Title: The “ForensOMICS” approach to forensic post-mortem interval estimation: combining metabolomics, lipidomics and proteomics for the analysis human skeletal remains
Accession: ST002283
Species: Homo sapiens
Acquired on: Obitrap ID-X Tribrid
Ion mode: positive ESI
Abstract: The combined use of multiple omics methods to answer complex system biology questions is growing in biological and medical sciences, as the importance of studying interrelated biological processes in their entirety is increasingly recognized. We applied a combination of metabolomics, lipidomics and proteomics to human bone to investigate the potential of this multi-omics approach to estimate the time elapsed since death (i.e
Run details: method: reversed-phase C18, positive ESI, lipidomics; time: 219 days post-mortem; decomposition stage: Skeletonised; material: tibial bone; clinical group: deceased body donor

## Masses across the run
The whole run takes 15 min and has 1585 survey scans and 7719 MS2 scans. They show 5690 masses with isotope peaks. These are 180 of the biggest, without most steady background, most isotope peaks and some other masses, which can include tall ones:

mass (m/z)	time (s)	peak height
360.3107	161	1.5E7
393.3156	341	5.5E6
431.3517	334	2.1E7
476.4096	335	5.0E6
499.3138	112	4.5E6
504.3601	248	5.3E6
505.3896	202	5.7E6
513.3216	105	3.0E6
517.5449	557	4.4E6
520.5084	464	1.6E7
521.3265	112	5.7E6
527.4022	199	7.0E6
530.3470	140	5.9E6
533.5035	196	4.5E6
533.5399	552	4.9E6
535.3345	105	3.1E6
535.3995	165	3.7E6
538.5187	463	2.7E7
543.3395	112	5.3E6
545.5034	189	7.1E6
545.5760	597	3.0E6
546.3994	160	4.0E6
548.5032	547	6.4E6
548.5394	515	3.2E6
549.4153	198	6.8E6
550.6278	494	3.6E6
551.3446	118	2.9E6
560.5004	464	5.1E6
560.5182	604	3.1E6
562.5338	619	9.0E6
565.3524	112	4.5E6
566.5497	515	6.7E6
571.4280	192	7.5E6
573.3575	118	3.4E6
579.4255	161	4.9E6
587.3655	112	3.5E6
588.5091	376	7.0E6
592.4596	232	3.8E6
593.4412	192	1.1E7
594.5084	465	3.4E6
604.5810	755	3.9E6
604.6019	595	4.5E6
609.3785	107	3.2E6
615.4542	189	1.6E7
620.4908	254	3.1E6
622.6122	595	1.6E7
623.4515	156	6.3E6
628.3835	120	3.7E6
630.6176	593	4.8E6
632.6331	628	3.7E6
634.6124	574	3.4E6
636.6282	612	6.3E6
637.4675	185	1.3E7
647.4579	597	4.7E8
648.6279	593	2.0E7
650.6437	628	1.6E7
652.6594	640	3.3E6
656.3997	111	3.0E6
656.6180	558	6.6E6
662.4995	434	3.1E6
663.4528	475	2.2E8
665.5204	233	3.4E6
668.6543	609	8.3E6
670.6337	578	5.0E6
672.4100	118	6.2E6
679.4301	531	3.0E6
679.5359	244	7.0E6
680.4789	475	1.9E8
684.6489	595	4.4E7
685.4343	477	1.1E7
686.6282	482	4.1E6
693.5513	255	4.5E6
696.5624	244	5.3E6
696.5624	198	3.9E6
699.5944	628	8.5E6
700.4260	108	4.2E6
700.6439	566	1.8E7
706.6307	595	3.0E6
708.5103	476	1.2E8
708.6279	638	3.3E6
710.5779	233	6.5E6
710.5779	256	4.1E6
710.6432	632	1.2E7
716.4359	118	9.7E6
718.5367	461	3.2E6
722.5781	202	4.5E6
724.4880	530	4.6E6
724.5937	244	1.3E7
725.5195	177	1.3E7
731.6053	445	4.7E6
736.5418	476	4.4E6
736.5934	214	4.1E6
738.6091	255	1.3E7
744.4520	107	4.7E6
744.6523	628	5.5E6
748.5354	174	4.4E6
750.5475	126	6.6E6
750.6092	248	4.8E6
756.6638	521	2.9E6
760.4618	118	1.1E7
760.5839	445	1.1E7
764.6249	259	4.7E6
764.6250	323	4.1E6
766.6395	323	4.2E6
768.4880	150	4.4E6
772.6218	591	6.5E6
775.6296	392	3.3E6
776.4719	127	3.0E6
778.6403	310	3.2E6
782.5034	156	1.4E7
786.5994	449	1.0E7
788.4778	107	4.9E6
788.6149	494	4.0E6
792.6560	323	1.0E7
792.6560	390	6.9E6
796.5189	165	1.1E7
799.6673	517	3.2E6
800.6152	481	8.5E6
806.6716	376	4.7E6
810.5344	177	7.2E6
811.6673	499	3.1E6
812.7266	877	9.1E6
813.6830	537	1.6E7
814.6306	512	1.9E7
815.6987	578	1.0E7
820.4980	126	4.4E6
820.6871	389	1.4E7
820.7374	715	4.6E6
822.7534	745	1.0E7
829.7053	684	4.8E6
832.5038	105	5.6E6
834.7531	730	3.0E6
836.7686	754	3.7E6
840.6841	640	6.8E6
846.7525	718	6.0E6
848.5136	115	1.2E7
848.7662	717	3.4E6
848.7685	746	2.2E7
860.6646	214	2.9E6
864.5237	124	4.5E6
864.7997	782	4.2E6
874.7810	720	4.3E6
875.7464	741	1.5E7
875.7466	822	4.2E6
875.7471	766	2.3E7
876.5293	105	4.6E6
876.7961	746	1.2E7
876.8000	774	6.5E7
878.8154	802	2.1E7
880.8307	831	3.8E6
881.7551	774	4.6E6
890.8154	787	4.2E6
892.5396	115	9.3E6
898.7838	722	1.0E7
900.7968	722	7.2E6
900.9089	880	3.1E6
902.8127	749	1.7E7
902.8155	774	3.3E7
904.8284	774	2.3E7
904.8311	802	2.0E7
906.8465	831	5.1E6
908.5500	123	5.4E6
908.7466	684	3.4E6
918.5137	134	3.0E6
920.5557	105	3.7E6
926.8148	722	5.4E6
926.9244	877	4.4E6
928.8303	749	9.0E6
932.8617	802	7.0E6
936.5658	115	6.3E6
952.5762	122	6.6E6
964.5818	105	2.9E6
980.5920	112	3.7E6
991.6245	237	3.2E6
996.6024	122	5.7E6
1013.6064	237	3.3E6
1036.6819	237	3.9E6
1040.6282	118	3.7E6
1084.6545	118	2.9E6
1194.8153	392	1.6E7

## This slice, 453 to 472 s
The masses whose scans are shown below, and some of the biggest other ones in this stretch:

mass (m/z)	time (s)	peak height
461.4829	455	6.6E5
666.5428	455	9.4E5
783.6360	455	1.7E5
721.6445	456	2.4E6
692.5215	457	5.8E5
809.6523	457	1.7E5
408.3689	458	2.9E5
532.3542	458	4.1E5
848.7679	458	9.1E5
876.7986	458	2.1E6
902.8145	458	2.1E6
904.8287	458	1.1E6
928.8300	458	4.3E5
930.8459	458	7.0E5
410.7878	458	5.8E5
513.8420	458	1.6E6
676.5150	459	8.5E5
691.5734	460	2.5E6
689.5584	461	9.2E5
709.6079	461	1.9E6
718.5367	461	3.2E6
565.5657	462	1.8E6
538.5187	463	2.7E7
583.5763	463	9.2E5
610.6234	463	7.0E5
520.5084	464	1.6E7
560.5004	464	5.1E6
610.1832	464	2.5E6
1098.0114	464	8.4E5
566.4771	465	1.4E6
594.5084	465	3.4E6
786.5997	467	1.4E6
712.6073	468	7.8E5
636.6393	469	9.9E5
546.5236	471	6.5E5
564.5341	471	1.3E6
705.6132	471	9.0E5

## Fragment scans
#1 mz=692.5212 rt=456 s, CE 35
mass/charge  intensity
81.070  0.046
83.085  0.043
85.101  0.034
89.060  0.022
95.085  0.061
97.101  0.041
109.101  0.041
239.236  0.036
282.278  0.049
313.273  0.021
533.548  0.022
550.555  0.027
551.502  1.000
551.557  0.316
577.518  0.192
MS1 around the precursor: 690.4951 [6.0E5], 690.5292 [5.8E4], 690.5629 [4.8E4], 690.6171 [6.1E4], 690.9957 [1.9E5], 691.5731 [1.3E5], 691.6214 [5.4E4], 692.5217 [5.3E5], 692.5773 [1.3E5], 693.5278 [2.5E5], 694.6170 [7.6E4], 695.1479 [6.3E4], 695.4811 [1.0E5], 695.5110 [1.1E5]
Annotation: Lipid: PE 32:0 (C37H74NO8P, [M+H]+). Only the total of carbons and double bonds is known.
Peaks:
- 81.070 = C6H9+
- 83.085 = C6H11+
- 95.085 = C7H11+
- 97.101 = C7H13+
- 109.101 = C8H13+
- 282.278 = C18H36NO+
- 551.502 = C35H67O4+

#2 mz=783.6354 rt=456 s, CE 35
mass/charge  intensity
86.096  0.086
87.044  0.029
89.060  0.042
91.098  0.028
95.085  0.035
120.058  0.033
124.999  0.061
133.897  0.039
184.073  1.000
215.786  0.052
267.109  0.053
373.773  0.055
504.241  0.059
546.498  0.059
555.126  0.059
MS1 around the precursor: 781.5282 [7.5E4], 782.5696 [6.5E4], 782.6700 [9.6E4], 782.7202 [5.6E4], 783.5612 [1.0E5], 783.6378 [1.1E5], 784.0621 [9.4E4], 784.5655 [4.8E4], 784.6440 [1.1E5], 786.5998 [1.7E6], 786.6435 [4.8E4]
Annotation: Likely formula C45H87N2O6P ([M+H]+, ion C45H88N2O6P+). Estimated probability 0.92.
Peaks:
- 86.096 = C5H12N+
- 124.999 = C2H6O4P+
- 184.073 = C5H15NO4P+
- 267.109 = C9H20N2O5P+
- 546.498 = C32H69NO3P+

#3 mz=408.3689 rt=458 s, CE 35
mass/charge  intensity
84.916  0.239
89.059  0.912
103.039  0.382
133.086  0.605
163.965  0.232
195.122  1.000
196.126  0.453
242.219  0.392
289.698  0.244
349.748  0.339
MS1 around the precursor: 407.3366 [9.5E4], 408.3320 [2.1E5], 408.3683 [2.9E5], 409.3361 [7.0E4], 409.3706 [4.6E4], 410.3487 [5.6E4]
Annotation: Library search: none. No confident formula. By mass alone: 103.039 C4H7O3+, 89.059 C4H9O2+. Often a marker: 89.059 (polyethylene glycol unit); isomers are possible.

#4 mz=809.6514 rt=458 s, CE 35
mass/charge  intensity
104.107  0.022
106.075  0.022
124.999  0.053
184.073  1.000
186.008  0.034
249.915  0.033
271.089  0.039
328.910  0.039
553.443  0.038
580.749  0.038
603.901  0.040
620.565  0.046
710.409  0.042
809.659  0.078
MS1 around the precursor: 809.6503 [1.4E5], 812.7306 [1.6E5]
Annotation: Ion formula C47H90N2O6P+; adduct and structure open. Estimated probability 0.96. Likely class: Sphingolipids.
Peaks:
- 124.999 = C2H6O4P+
- 184.073 = C5H15NO4P+
- 809.659 = C47H90N2O6P+ precursor

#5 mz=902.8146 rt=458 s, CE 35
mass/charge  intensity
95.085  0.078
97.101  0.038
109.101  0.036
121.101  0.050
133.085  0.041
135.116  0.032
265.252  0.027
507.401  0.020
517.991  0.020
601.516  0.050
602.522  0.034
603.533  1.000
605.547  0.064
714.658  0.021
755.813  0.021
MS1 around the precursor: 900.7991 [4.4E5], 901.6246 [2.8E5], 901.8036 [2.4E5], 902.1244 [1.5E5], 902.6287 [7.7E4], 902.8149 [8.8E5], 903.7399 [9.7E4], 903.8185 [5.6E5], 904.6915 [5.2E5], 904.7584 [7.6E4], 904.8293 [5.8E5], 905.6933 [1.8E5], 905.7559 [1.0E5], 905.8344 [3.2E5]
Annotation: Lipid: TG 54:3 (C57H104O6, [M+NH4]+). Only the total of carbons and double bonds is known.
Peaks:
- 95.085 = C7H11+
- 121.101 = C9H13+
- 601.516 = C39H69O4+
- 603.533 = C39H71O4+
- 605.547 = C39H73O4+

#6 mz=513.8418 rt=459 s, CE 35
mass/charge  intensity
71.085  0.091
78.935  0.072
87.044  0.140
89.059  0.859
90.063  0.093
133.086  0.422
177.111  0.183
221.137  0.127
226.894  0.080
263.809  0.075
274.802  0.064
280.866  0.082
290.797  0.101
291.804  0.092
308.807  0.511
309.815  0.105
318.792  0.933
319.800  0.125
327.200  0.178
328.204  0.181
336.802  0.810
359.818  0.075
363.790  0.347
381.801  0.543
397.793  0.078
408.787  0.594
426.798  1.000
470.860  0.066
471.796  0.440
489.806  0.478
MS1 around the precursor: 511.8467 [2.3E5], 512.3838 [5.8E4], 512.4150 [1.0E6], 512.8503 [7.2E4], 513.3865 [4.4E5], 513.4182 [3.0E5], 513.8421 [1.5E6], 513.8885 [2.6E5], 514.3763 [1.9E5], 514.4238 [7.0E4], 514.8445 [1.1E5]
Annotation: Reads as inorganic or metal-containing ion. Estimated probability 0.65.

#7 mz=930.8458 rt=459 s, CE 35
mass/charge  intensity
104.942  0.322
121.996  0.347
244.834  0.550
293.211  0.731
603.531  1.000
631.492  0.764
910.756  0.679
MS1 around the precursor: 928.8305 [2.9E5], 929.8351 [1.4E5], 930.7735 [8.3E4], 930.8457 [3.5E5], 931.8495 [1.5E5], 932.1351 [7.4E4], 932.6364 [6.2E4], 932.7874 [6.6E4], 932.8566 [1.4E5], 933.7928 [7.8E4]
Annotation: Likely formula C59H108O6 ([M+NH4]+, ion C59H112NO6+). Some main peaks are unassigned, so the spectrum may be mixed.

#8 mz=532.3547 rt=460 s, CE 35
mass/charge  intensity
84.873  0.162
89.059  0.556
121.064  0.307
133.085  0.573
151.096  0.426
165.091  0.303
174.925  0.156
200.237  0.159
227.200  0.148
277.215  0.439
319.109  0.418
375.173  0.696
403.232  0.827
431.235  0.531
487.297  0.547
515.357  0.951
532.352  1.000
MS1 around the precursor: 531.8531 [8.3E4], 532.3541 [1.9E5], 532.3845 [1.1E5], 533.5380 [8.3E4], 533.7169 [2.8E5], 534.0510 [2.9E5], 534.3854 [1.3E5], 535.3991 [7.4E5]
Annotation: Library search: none. No confident formula. Neutral losses: C2H7N to 487.297. By mass alone: 165.091 C10H13O2+, 151.096 C6H15O4+, 121.064 C8H9O+, 89.059 C4H9O2+. Often a marker: 89.059 (polyethylene glycol unit); isomers are possible. The spectrum may be mixed.

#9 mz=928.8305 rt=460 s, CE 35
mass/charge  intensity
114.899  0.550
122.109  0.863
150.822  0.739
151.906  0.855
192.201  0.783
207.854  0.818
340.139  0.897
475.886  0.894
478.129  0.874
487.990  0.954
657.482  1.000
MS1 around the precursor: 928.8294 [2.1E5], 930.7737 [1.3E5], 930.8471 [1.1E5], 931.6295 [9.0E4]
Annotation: Best ion formula, uncertain: C59H110NO6+. Some main peaks are unassigned, so the spectrum may be mixed.

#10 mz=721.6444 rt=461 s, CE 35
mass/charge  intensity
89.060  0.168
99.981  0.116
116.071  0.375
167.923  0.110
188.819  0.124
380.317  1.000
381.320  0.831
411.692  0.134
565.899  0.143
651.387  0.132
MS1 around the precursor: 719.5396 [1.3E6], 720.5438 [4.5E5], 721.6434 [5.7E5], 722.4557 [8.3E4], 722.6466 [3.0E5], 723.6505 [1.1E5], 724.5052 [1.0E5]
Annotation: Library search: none. No confident formula. By mass alone: 116.071 C5H10NO2+, 89.060 C4H9O2+. Often a marker: 89.060 (polyethylene glycol unit); isomers are possible.

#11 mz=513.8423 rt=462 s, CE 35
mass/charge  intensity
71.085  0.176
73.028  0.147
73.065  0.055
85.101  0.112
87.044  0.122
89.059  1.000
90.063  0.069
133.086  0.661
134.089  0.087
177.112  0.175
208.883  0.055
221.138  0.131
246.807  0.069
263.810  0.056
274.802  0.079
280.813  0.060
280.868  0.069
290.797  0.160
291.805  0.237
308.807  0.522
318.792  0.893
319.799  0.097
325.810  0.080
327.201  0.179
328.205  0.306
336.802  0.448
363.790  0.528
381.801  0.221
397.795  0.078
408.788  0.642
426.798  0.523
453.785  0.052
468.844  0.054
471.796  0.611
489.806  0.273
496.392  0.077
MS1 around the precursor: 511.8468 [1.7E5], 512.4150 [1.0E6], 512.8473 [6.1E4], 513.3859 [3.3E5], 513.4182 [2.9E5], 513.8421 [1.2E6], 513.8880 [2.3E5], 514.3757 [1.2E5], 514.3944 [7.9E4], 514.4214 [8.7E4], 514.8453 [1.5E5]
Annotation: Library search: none. No confident formula. Neutral losses: C3H6 to 471.796, C5H8O4 to 381.801. By mass alone: 89.059 C4H9O2+, 87.044 C4H7O2+, 85.101 C6H13+, 73.065 C4H9O+, 73.028 C3H5O2+, 71.085 C5H11+. Often a marker: 89.059 (polyethylene glycol unit); isomers are possible.

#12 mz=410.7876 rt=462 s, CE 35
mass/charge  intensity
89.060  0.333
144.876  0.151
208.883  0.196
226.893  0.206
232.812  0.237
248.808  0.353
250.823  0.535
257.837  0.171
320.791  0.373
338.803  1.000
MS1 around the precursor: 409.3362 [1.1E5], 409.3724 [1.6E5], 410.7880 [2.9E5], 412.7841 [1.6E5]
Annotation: Reads as inorganic or metal-containing ion. Estimated probability 0.80.

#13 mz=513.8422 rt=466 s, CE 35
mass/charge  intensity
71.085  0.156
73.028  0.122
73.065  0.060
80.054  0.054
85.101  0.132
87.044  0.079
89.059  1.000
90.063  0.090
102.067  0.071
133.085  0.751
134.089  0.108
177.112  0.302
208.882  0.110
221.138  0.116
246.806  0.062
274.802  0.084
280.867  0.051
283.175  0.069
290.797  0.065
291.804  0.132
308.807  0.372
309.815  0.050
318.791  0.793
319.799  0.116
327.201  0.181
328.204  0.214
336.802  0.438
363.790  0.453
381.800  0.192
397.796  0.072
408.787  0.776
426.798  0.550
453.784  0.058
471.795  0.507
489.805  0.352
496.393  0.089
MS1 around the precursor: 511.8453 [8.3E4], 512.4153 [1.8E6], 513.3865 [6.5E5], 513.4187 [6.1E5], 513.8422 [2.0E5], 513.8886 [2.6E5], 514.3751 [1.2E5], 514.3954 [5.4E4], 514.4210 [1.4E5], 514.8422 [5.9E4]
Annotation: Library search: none. No confident formula. Neutral losses: C3H6 to 471.795. By mass alone: 89.059 C4H9O2+, 87.044 C4H7O2+, 85.101 C6H13+, 73.065 C4H9O+, 73.028 C3H5O2+, 71.085 C5H11+. Often a marker: 89.059 (polyethylene glycol unit); isomers are possible. The spectrum may be mixed.

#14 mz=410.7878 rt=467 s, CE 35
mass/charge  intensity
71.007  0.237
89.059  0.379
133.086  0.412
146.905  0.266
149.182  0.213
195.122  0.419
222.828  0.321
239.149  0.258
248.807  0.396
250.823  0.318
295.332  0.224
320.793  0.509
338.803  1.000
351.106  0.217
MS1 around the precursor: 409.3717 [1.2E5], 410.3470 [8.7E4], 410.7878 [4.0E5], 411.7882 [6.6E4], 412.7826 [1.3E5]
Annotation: Reads as inorganic or metal-containing ion. This scan alone may not settle the call. Estimated probability 0.78.

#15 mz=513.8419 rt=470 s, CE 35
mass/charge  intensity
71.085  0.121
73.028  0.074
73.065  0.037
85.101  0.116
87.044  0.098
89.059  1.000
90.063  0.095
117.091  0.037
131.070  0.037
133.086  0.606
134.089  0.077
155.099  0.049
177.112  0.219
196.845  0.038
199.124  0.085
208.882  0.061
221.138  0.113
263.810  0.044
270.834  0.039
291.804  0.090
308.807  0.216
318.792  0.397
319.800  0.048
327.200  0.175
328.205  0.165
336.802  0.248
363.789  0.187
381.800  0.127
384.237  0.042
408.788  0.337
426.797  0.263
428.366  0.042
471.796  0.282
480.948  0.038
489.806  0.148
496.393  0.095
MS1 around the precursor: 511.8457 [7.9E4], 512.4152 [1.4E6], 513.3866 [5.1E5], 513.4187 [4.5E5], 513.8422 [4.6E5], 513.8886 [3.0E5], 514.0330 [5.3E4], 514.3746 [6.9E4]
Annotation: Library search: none. No confident formula. By mass alone: 89.059 C4H9O2+, 87.044 C4H7O2+, 85.101 C6H13+, 73.028 C3H5O2+, 71.085 C5H11+. Often a marker: 89.059 (polyethylene glycol unit); isomers are possible. The spectrum may be mixed.

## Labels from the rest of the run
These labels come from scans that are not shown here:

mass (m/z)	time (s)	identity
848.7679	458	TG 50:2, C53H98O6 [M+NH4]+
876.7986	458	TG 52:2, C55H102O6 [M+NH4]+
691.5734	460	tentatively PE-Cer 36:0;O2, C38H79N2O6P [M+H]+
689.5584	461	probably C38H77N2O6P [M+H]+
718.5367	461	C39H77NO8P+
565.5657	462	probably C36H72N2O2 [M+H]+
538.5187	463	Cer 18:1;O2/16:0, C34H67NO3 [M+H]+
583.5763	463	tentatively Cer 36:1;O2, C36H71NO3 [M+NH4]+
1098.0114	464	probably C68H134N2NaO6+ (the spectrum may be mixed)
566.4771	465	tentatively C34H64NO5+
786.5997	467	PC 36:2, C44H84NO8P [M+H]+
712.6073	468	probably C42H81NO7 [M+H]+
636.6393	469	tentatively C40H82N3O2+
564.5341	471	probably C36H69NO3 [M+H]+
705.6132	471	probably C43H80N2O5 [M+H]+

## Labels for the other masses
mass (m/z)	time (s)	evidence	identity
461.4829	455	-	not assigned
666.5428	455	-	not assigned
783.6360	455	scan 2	probably C45H87N2O6P [M+H]+
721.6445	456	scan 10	not assigned
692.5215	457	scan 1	PE 32:0, C37H74NO8P [M+H]+
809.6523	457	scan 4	C47H90N2O6P+
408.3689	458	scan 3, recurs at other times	not assigned (perhaps background, or a peak's tail)
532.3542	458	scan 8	not assigned
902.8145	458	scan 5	TG 54:3, C57H104O6 [M+NH4]+
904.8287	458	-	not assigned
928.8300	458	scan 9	tentatively C59H110NO6+ (the spectrum may be mixed)
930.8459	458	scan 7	probably C59H108O6 [M+NH4]+ (the spectrum may be mixed)
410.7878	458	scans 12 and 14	probably an inorganic or metal-containing ion
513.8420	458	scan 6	probably an inorganic or metal-containing ion
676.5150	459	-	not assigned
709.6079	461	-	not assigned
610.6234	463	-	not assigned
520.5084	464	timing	probably [M+H-H2O]+ of the molecule that gives 538.5187 (Cer 18:1;O2/16:0)
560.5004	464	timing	probably [M+Na]+ of the molecule that gives 538.5187 (Cer 18:1;O2/16:0)
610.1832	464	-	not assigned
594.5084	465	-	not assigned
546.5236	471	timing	probably [M+H-H2O]+ of the molecule that gives 564.5341 (C36H69NO3)

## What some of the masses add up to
- At 463 s, 3 masses probably come from one molecule, Cer 18:1;O2/16:0 (C34H67NO3): 538.5187 [M+H]+, 560.5004 [M+Na]+ and 520.5084 [M+H-H2O]+.
- At 471 s, 2 masses probably come from one molecule, C36H69NO3: 564.5341 [M+H]+ and 546.5236 [M+H-H2O]+.